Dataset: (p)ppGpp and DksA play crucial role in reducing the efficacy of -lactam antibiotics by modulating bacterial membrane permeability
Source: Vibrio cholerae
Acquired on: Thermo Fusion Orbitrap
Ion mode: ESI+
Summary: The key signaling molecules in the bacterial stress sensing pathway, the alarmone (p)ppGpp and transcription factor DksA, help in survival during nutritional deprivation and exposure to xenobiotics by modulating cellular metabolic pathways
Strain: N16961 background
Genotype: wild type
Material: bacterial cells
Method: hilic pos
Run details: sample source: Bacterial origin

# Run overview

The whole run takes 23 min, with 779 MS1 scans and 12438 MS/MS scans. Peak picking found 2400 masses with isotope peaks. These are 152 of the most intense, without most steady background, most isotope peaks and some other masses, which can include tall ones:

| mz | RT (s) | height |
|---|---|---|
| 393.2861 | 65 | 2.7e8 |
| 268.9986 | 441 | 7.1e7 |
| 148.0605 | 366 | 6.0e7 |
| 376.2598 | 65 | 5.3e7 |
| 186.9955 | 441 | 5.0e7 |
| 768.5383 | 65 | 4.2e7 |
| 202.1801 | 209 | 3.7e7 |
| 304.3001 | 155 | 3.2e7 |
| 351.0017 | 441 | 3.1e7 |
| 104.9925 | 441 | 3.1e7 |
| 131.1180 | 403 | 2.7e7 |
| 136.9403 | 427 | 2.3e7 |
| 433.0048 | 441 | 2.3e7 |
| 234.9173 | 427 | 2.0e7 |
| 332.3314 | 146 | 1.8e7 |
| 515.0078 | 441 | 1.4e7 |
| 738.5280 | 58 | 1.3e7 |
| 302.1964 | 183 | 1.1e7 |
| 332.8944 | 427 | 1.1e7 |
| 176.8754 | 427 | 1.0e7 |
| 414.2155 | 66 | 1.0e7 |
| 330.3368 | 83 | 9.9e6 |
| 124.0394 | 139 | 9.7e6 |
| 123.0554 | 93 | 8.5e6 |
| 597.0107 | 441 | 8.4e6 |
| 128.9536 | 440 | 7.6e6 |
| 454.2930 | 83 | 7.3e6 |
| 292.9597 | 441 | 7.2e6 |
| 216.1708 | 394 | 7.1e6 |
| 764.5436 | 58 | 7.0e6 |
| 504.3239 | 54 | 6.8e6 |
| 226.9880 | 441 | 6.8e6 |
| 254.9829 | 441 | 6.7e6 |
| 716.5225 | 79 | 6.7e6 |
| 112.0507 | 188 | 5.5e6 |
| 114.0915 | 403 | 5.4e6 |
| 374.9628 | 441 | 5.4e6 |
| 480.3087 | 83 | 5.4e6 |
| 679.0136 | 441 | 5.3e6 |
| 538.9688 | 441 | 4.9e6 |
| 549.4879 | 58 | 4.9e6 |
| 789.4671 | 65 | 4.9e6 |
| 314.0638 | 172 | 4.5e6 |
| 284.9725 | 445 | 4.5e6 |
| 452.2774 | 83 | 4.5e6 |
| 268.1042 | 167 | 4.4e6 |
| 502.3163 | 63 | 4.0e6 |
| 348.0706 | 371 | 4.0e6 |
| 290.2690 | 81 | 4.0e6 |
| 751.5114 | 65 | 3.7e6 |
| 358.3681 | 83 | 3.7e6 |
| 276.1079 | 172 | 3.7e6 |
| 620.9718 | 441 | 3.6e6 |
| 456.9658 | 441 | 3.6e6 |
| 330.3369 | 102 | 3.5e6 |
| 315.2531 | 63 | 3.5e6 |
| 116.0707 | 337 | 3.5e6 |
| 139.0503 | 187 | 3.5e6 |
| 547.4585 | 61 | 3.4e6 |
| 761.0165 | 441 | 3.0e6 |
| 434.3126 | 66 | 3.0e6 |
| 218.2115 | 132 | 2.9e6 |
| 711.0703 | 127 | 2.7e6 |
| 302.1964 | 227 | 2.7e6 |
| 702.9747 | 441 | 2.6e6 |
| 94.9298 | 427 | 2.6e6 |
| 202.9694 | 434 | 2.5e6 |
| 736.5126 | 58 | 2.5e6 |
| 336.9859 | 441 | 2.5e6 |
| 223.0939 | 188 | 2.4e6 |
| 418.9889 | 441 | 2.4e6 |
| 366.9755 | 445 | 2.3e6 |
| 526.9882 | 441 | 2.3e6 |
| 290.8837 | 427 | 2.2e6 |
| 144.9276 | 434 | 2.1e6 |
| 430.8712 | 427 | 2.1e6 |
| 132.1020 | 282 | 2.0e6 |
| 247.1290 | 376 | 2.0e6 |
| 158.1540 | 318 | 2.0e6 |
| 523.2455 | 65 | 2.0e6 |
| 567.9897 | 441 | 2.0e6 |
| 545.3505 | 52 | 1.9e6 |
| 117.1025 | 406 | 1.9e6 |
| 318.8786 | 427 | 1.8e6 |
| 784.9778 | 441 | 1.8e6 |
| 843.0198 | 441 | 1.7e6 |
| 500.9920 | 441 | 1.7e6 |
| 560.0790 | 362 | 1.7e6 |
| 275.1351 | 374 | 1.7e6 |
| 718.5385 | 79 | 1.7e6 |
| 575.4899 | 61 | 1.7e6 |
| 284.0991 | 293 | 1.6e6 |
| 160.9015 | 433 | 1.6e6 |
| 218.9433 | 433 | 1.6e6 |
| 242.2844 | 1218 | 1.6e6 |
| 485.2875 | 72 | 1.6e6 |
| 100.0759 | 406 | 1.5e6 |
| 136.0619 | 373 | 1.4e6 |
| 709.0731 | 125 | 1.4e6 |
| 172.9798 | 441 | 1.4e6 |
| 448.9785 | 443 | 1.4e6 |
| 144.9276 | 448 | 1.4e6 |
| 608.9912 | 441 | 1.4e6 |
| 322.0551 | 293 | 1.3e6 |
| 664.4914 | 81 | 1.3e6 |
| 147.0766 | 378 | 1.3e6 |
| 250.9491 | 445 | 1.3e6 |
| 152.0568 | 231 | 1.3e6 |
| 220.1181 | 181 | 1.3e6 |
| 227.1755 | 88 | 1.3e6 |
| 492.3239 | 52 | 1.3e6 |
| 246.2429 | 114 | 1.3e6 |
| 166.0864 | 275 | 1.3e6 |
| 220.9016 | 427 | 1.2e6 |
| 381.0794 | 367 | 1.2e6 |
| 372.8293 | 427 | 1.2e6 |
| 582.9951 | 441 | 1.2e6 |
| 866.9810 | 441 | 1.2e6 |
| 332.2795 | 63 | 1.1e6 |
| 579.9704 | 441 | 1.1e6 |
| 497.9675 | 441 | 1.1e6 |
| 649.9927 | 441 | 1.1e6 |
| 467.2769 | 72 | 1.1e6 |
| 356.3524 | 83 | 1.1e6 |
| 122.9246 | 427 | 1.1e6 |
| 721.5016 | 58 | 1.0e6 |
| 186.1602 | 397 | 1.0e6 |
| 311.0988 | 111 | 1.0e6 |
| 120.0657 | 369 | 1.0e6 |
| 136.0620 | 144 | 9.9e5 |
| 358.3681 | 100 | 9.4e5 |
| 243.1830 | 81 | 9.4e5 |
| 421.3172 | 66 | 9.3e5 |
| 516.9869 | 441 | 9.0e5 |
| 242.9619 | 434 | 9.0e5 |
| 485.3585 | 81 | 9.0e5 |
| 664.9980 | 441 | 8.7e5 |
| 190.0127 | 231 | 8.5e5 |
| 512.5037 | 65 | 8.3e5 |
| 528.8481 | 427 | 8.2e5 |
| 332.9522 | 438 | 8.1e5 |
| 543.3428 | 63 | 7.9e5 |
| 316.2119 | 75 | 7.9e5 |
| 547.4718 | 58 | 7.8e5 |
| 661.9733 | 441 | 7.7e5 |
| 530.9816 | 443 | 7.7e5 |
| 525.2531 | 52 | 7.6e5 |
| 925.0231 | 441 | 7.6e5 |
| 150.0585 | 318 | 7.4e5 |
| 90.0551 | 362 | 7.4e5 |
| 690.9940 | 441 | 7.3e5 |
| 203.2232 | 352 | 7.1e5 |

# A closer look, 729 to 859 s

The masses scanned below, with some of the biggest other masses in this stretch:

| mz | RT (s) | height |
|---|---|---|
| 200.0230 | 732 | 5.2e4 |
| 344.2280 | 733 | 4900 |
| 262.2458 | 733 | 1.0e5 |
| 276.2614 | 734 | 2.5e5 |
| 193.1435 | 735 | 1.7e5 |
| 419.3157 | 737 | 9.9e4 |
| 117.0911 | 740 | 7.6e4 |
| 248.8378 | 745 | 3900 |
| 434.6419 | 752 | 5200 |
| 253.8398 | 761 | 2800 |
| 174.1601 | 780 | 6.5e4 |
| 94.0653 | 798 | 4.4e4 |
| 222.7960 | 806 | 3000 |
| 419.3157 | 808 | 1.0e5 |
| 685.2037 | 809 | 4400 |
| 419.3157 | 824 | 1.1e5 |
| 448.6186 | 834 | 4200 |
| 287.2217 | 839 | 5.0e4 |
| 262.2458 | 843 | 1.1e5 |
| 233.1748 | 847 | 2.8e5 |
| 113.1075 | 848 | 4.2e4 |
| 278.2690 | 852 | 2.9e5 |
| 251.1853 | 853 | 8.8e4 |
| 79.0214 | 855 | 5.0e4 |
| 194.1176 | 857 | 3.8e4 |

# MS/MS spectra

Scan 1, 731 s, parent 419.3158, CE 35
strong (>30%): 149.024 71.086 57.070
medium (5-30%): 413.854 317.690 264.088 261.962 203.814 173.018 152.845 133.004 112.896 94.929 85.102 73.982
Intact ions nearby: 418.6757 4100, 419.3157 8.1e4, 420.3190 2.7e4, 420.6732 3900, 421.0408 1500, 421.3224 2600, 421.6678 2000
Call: C26H43O4+; most likely C26H42O4 as [M+H]+. No structure assigned. This scan alone may not settle the call. Confidence 0.93.

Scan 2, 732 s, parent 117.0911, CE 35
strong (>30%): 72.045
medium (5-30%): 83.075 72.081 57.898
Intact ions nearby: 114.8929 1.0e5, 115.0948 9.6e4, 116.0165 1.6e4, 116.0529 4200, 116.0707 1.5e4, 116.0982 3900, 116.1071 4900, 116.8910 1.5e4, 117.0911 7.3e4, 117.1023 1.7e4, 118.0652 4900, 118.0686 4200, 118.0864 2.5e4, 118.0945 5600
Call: C6H13O2+; most likely C6H12O2 as [M+H]+. No structure assigned. Much of the strong signal is not assigned to this ion.

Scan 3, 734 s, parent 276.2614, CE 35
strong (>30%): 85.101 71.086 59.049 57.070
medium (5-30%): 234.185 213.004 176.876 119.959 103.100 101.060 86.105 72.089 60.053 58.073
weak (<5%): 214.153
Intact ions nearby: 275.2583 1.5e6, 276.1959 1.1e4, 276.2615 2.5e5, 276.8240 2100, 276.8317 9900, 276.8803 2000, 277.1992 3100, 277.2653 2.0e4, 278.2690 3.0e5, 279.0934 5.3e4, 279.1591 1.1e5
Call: C16H35O3+; most likely C16H34O3 as [M+H]+. No structure assigned. The selected precursor is its M+1 isotope peak. Confidence 0.92.

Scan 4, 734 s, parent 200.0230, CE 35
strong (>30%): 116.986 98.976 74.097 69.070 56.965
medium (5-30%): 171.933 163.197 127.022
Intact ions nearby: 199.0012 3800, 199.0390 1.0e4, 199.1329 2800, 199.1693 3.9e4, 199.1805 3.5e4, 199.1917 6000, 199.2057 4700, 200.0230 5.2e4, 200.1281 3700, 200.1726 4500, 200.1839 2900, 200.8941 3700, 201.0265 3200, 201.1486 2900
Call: Likely inorganic or metal-containing ion. Confidence 0.80.

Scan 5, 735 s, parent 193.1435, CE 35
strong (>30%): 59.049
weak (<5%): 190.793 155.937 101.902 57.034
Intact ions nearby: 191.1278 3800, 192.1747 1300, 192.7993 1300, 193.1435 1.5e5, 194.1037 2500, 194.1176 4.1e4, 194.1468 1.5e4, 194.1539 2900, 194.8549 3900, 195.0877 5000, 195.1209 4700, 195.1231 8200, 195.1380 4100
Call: C9H21O4+; most likely C9H20O4 as [M+H]+. No structure assigned. Confidence 0.72.

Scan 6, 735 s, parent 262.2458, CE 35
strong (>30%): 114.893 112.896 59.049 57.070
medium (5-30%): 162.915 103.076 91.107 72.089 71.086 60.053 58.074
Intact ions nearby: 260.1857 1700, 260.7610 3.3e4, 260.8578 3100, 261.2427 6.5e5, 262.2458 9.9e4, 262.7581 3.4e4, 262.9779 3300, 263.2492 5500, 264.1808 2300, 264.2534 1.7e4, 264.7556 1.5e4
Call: Ion formula C15H33O3+; adduct and structure open. The selected precursor is its M+1 isotope peak.

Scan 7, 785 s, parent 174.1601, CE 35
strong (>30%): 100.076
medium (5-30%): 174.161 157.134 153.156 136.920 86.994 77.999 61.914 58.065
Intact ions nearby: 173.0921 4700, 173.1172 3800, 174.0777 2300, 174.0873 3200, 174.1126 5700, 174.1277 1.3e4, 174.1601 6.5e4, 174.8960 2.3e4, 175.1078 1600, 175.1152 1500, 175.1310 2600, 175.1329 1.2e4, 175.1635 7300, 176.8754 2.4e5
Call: C8H20N3O+; most likely C8H19N3O as [M+H]+. No structure assigned. Confidence 0.96. Class: Carboxylic acids and derivatives.
Candidates for C8H19N3O [M+H]+, with the chance of each:
  N-[3-(3-aminopropylamino)propyl]acetamide, CC(=O)NCCCNCCCN, p=0.62
  something else, p=0.38

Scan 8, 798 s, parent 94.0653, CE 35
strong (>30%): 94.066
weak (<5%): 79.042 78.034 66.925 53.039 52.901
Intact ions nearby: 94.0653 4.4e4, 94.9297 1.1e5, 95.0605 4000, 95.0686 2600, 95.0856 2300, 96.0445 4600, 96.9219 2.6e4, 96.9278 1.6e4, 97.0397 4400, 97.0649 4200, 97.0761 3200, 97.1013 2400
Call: Ion formula C6H8N+; adduct and structure open. Confidence 1.00.

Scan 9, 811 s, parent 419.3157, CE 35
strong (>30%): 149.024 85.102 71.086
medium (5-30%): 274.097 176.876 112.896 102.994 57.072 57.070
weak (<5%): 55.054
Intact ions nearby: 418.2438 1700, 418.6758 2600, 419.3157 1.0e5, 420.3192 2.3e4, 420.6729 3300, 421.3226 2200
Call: Level 4: C26H43O4+.

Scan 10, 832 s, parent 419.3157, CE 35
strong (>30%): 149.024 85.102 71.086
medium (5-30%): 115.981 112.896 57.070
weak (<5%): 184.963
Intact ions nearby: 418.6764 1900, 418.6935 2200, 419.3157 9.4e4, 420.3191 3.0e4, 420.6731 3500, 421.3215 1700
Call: Level 4: C26H43O4+.

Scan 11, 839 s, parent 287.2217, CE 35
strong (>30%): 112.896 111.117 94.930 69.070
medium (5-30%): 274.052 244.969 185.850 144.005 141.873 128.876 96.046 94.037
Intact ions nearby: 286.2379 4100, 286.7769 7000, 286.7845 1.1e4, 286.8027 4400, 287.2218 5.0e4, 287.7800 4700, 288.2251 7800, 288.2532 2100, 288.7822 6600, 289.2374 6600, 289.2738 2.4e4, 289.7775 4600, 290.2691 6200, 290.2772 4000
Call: Ion formula C16H31O4+; adduct and structure open. This scan alone may not settle the call. Much of the strong signal is not assigned to this ion.

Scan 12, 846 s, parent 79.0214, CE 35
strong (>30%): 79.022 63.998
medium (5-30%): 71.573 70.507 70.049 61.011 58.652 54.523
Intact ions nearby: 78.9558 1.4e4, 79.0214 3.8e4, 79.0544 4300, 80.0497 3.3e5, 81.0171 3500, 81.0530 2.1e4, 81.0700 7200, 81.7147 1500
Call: Losses from the precursor: H2O to 61.011. Tentatively Dimethyl sulfoxide, C[S+](C)[O-] or a related isomer (C2H6OS, [M+H]+). Confidence 0.53.
Candidates for C2H6OS [M+H]+, with the chance of each:
  Dimethyl sulfoxide, C[S+](C)[O-], p=0.49
  2-Mercaptoethanol, OCCS, p=0.17
  1-sulfanylethanol, CC(O)S, p=0.06
  something else, p=0.28

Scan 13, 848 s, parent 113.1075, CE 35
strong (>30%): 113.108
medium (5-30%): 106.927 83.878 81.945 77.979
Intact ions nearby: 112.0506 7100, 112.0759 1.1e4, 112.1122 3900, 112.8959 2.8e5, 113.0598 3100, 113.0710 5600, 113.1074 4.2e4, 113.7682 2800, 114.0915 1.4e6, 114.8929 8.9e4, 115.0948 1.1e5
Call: Ion formula probably C6H13N2+. The spectrum may be mixed.

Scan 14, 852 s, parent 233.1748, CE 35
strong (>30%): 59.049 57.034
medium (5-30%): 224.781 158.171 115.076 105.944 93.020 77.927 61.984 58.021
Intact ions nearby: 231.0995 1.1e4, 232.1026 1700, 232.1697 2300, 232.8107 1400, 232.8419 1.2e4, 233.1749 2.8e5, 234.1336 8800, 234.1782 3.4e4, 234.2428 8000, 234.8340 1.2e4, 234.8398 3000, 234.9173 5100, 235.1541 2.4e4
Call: Ion formula probably C12H25O4+. Confidence 0.89.

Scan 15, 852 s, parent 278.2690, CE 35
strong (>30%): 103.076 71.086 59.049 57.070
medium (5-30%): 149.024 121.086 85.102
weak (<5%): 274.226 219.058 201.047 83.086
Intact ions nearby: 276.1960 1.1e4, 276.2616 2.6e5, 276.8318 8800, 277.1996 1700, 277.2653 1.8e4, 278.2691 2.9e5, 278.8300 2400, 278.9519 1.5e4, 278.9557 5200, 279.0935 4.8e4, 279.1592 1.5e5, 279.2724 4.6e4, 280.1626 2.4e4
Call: Tentatively 1-[2-(2-methoxyethoxy)ethoxy]decane, CCCCCCCCCCOCCOCCOC or a related isomer (C15H32O3, [M+NH4]+). Confidence 0.52. Class: Organooxygen compounds.

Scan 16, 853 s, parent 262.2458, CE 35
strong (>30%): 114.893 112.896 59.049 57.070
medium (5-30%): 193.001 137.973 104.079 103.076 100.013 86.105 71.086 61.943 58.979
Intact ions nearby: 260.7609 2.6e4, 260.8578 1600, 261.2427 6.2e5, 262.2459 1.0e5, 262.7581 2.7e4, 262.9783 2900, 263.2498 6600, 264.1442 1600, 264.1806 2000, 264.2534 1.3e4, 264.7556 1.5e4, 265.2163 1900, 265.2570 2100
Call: Ion formula C15H33O3+; adduct and structure open. The selected precursor is its M+1 isotope peak.

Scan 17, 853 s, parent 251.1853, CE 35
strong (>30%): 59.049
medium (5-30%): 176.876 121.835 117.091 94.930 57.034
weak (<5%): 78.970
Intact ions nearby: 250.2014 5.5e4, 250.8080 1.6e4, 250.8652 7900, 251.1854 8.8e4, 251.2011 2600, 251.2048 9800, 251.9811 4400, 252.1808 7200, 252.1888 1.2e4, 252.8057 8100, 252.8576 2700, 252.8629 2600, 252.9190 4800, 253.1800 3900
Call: Tentatively Tetrapropylene glycol, CC(O)COC(C)COC(C)COC(C)CO (C12H26O5, [M+H]+). Confidence 0.53.
Candidates for C12H26O5 [M+H]+, with the chance of each:
  Tetrapropylene glycol, CC(O)COC(C)COC(C)COC(C)CO, p=0.53
  CC(O)COC(C)COCC(C)OCC(C)O, p=0.06
  1-[2-[2-(2-hydroxypropoxy)propoxy]propoxy]propan-2-ol, CC(O)COCC(C)OCC(C)OCC(C)O, p=0.05
  CC(O)COCC(C)OC(C)COCC(C)O, p=0.05
  3-[3-[3-(3-hydroxypropoxy)propoxy]propoxy]propan-1-ol, OCCCOCCCOCCCOCCCO, p=0.05
  something else, p=0.26

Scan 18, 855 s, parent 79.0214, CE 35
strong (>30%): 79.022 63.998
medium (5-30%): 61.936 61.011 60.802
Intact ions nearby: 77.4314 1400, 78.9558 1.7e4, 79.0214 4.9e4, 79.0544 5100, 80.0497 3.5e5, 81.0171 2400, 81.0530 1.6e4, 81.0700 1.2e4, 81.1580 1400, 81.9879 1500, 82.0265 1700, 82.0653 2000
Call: Losses from the precursor: H2O to 61.011. C2H7OS+; most likely C2H6OS as [M+H]+. No structure assigned. Confidence 0.76.
Candidates for C2H6OS [M+H]+, with the chance of each:
  Dimethyl sulfoxide, C[S+](C)[O-], p=0.39
  2-Mercaptoethanol, OCCS, p=0.08
  1-sulfanylethanol, CC(O)S, p=0.05
  something else, p=0.48

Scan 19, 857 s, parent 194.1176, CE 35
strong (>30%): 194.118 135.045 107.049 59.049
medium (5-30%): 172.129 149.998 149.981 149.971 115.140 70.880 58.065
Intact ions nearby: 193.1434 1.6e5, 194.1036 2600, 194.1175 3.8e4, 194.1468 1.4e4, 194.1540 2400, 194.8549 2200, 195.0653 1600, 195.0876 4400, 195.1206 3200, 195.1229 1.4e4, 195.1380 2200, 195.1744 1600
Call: Losses from the precursor: C3H9N to 135.045. Low-mass fragments fit 107.049 C7H7O+, 59.049 C3H7O+, 58.065 C3H8N+. Formula: undetermined. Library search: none.

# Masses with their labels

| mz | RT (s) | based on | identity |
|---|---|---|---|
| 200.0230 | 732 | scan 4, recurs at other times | probably an inorganic or metal-containing ion (perhaps background, or a peak's tail) |
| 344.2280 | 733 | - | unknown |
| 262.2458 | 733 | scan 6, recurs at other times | perhaps an isotope peak of C15H33O3+ (perhaps background, or a peak's tail) |
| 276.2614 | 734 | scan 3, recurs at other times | perhaps an isotope peak of C16H35O3+ (perhaps background, or a peak's tail) |
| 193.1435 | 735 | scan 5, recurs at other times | probably C9H20O4 [M+H]+ (perhaps background, or a peak's tail) |
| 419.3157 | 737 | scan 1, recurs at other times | probably C26H42O4 [M+H]+ (perhaps background, or a peak's tail) |
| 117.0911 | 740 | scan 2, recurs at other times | probably C6H12O2 [M+H]+ (the spectrum may be mixed) (perhaps background, or a peak's tail) |
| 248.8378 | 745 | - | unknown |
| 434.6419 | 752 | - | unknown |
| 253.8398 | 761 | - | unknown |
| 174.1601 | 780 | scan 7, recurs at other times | probably C8H19N3O [M+H]+ (perhaps background, or a peak's tail) |
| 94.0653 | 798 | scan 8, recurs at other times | C6H8N+ (perhaps background, or a peak's tail) |
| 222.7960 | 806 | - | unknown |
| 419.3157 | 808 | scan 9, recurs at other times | C26H43O4+ (perhaps background, or a peak's tail) |
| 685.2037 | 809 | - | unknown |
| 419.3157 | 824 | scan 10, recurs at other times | C26H43O4+ (perhaps background, or a peak's tail) |
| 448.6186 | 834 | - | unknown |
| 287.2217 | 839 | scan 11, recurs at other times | probably C16H31O4+ (the spectrum may be mixed) (perhaps background, or a peak's tail) |
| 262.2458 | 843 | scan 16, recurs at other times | perhaps an isotope peak of C15H33O3+ (perhaps background, or a peak's tail) |
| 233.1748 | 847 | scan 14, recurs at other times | tentatively C12H25O4+ (perhaps background, or a peak's tail) |
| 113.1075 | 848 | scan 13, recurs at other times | tentatively C6H13N2+ (the spectrum may be mixed) (perhaps background, or a peak's tail) |
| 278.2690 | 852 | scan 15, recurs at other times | tentatively 1-[2-(2-methoxyethoxy)ethoxy]decane or an isomer, C15H32O3 [M+NH4]+, usually a lab contaminant (perhaps background, or a peak's tail) |
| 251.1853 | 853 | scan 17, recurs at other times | tentatively Tetrapropylene glycol, C12H26O5 [M+H]+, usually a lab contaminant (perhaps background, or a peak's tail) |
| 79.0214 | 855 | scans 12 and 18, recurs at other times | tentatively Dimethyl sulfoxide or an isomer, C2H6OS [M+H]+, usually a lab contaminant (perhaps background, or a peak's tail) |
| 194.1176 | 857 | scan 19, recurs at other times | unknown (perhaps background, or a peak's tail) |